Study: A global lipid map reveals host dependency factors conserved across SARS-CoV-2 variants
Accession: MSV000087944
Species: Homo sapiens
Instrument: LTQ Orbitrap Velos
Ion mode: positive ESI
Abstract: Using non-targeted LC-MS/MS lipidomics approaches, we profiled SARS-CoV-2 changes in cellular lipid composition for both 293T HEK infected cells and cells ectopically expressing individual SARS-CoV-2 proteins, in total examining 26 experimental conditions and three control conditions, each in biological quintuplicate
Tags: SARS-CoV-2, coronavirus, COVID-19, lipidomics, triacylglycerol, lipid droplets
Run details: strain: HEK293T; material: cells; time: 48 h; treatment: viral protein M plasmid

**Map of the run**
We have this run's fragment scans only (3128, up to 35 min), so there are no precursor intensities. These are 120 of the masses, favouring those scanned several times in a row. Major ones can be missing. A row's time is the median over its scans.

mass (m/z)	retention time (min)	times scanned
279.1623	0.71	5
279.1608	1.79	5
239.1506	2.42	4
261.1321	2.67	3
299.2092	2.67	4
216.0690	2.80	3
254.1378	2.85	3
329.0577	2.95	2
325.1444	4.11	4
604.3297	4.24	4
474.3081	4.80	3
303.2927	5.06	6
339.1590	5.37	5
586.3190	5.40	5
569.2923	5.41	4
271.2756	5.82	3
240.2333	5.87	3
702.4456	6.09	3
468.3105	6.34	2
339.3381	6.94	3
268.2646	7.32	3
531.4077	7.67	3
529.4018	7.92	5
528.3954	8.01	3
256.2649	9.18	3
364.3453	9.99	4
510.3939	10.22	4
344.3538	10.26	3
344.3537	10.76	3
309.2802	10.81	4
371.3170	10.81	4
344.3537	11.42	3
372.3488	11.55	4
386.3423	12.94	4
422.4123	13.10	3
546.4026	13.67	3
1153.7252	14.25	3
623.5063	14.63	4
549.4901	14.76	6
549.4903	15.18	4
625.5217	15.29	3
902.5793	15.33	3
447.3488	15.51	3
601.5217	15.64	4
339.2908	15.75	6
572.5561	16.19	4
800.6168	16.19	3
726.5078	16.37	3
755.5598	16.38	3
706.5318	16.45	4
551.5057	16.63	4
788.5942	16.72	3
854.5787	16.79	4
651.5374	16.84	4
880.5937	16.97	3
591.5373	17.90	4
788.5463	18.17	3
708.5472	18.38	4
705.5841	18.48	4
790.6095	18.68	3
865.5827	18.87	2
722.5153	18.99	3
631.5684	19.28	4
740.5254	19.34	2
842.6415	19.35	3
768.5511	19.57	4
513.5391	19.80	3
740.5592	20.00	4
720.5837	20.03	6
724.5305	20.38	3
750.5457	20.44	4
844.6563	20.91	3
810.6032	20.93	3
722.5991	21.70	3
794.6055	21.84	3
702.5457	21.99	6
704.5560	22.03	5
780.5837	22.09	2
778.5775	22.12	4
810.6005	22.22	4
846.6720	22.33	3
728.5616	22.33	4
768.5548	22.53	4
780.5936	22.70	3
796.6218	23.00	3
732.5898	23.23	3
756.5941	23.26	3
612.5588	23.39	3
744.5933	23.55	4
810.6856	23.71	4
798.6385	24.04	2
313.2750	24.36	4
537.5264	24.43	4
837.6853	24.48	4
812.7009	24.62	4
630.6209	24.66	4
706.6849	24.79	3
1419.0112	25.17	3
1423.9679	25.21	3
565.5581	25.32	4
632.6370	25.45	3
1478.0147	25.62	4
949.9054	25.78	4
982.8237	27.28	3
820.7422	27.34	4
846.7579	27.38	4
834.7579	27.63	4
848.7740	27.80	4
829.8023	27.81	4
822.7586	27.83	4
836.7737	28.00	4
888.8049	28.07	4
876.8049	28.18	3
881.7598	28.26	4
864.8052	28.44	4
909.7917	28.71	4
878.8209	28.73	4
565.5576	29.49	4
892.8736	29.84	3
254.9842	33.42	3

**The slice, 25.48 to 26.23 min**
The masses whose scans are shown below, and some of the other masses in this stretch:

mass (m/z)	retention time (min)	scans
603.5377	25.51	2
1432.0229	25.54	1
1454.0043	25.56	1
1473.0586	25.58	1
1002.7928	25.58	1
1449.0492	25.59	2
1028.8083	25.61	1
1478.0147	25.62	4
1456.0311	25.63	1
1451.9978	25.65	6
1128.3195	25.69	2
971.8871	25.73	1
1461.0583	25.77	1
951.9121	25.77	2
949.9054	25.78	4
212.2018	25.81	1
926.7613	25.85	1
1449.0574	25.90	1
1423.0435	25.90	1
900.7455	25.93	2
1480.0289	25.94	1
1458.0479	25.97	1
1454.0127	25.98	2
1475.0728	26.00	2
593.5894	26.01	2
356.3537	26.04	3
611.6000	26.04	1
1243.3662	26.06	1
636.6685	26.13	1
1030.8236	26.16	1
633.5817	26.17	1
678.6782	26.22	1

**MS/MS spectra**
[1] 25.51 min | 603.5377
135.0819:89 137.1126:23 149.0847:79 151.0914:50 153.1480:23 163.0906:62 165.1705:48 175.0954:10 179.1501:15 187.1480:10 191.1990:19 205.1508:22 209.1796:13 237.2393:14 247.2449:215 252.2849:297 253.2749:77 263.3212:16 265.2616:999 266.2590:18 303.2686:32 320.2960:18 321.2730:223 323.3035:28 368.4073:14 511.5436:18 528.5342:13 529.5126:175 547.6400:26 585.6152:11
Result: Best ion formula, uncertain: C39H71O4+. Much of the strong signal is not assigned to this ion.

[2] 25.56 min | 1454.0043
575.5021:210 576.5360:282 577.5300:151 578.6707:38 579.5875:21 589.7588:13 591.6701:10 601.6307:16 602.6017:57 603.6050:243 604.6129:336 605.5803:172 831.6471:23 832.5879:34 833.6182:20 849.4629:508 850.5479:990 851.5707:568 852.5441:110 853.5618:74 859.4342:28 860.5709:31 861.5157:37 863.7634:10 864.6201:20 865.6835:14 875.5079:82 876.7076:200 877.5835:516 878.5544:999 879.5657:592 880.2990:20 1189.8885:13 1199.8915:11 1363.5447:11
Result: Best ion formula, uncertain: C79H146NaO17P2+. What was isolated is the M+2 isotope of that ion.

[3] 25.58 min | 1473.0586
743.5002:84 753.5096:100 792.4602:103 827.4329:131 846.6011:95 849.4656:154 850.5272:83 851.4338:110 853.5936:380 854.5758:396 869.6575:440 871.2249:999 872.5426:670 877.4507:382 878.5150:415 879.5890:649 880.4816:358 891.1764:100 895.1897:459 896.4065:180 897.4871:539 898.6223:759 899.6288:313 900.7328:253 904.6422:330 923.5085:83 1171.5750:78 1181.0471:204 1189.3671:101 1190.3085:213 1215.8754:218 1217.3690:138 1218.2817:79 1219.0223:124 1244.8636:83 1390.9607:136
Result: Best ion formula, uncertain: C81H152NO17P2+. Much of the strong signal is not assigned to this ion.

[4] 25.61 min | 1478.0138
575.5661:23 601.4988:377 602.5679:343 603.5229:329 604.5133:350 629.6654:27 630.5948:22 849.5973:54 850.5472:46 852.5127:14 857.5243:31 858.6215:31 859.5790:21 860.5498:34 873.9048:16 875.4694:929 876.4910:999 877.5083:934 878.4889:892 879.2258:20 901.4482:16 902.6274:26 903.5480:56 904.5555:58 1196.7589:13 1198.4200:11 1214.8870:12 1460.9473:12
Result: Best ion formula, uncertain: C81H148NaO17P2+. A better scan would help confirm this. Much of the strong signal is not assigned to this ion.

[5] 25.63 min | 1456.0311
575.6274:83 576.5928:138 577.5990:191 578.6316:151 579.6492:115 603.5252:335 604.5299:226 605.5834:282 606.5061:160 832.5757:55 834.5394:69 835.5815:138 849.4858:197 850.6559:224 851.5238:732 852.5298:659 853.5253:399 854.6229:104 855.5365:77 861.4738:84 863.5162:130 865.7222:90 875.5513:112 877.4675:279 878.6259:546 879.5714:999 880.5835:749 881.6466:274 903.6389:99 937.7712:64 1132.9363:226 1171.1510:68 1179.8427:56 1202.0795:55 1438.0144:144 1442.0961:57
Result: Best ion formula, uncertain: C81H149O17P2+. Another ion of the same compound would help confirm this. Much of the strong signal is not assigned to this ion.

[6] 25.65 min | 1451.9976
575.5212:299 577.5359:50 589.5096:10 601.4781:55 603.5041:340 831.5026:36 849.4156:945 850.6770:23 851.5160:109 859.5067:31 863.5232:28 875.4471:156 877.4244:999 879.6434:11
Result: Best ion formula, uncertain: C79H146NaO17P2+. A better scan would help confirm this. Much of the strong signal is not assigned to this ion.

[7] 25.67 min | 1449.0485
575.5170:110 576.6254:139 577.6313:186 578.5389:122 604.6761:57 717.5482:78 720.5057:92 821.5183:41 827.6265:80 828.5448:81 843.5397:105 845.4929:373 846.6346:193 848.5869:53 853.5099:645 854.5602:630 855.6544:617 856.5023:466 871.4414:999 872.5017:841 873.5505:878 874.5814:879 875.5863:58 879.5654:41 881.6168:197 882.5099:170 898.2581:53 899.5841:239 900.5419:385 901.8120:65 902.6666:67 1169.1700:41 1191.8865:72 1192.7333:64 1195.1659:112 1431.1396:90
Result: Best ion formula, uncertain: C79H150NO17P2+. What was isolated is the M+2 isotope of that ion.

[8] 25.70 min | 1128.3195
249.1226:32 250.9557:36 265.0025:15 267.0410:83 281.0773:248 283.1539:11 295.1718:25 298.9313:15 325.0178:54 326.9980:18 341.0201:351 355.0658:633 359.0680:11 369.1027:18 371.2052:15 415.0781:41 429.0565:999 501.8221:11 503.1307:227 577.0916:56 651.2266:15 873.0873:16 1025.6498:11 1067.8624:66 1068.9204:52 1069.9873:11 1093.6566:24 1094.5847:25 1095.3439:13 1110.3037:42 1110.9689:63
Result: Likely siloxane background ion. A better scan would help confirm this.

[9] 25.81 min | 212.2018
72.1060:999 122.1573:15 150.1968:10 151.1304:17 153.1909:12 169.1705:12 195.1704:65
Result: Best ion formula, uncertain: C13H26NO+. Much of the strong signal is not assigned to this ion.

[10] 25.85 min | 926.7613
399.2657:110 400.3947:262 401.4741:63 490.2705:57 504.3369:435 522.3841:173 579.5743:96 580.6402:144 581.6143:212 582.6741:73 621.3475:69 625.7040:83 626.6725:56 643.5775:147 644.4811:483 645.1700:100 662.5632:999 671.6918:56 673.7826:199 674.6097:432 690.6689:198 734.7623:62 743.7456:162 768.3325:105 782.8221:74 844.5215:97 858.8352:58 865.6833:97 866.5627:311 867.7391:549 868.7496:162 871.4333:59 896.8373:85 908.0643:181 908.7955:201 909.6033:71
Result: A weak lead: PC 46:2, C54H104NO8P, [M+H]+. Another ion of the same compound would help confirm this.

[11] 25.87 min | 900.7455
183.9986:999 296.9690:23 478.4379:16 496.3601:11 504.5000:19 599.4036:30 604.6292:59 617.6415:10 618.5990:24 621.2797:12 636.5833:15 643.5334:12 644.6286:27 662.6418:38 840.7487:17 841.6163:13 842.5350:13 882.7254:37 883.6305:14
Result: Best ion formula, uncertain: C52H103NO8P+. A better scan would help confirm this.

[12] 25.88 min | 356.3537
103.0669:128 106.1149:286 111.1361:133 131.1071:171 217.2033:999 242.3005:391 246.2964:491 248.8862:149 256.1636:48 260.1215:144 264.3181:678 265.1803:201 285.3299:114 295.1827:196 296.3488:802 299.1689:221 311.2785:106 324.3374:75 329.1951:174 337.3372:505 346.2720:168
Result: Composition C22H46NO2+; not identified further.

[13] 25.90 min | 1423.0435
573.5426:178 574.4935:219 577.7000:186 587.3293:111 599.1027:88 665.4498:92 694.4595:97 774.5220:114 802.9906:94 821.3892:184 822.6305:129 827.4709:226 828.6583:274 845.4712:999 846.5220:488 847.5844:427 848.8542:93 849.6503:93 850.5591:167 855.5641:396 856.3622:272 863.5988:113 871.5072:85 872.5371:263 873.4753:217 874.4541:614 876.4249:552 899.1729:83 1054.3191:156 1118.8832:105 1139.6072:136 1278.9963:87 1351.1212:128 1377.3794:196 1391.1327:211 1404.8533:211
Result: Best ion formula, uncertain: C77H150NO17P2+. Much of the strong signal is not assigned to this ion.

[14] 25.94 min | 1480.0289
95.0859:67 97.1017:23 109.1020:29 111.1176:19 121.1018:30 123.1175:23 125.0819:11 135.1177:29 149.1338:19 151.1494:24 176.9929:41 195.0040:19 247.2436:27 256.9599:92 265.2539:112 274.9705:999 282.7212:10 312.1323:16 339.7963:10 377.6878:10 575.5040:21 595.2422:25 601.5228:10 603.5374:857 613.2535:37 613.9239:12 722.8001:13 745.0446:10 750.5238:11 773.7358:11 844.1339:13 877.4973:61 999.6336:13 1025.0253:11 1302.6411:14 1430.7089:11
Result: Peaks explained: 274.9705 C3H10NaO9P2+, 265.2539 C18H33O+, 256.9599 C3H8NaO8P2+, 95.0859 C7H11+. C81H150NaO17P2+; most likely C81H150O17P2 as [M+Na]+. No structure assigned.

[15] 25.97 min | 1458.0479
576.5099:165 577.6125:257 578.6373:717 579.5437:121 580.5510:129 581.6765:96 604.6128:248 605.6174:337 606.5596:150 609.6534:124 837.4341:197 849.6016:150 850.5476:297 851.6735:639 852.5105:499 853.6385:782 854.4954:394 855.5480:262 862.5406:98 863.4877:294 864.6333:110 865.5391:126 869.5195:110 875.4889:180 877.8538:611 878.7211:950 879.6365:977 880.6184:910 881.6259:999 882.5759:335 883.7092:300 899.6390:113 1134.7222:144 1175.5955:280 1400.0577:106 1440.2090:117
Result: Elutes with scan 14, and the two masses fit one molecule, C81H150O17P2, as [M+Na]+ there and [M+H]+ here. So this ion is probably C81H151O17P2+.

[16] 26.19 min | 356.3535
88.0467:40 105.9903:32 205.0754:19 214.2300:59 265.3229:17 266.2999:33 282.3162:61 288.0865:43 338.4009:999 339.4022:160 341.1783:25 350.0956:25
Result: Best ion formula, uncertain: C22H46NO2+. Much of the strong signal is not assigned to this ion.

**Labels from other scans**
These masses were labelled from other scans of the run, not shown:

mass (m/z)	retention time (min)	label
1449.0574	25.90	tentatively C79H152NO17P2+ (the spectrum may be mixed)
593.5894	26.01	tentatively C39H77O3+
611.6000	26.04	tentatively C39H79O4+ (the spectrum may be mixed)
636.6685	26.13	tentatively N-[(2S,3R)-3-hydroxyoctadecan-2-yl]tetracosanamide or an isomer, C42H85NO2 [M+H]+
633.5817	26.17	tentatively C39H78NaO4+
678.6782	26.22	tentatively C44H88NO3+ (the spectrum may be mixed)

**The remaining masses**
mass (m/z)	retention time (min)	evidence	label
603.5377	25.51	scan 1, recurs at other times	tentatively C39H71O4+ (the spectrum may be mixed) (perhaps background, or a peak's tail)
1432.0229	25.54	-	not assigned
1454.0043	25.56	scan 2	perhaps an isotope peak of C79H146NaO17P2+
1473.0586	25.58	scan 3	tentatively C81H152NO17P2+ (the spectrum may be mixed)
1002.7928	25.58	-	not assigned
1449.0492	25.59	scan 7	perhaps an isotope peak of C79H150NO17P2+
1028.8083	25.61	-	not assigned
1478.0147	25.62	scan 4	tentatively C81H148NaO17P2+ (the spectrum may be mixed)
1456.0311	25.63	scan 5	tentatively C81H149O17P2+ (the spectrum may be mixed)
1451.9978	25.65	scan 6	tentatively C79H146NaO17P2+ (the spectrum may be mixed)
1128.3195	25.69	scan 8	probably a siloxane background ion
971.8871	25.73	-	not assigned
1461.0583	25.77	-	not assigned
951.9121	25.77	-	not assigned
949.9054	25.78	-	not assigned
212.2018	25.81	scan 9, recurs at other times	tentatively C13H26NO+ (the spectrum may be mixed) (perhaps background, or a peak's tail)
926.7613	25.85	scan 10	tentatively PC 46:2, C54H104NO8P [M+H]+
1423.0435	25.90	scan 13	tentatively C77H150NO17P2+ (the spectrum may be mixed)
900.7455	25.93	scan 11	tentatively C52H103NO8P+
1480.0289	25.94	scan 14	probably C81H150O17P2 [M+Na]+
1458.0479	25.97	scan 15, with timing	probably [M+H]+ of the molecule that gives 1480.0289 (C81H150O17P2)
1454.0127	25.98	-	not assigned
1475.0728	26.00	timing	probably [M+NH4]+ of the molecule that gives 1480.0289 (C81H150O17P2)
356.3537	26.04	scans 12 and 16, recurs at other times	probably C22H46NO2+ (perhaps background, or a peak's tail)
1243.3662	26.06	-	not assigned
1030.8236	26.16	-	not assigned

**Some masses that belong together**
- At 25.94 min, 3 masses probably come from one molecule, C81H150O17P2: 1480.0289 [M+Na]+, 1458.0479 [M+H]+ and 1475.0728 [M+NH4]+.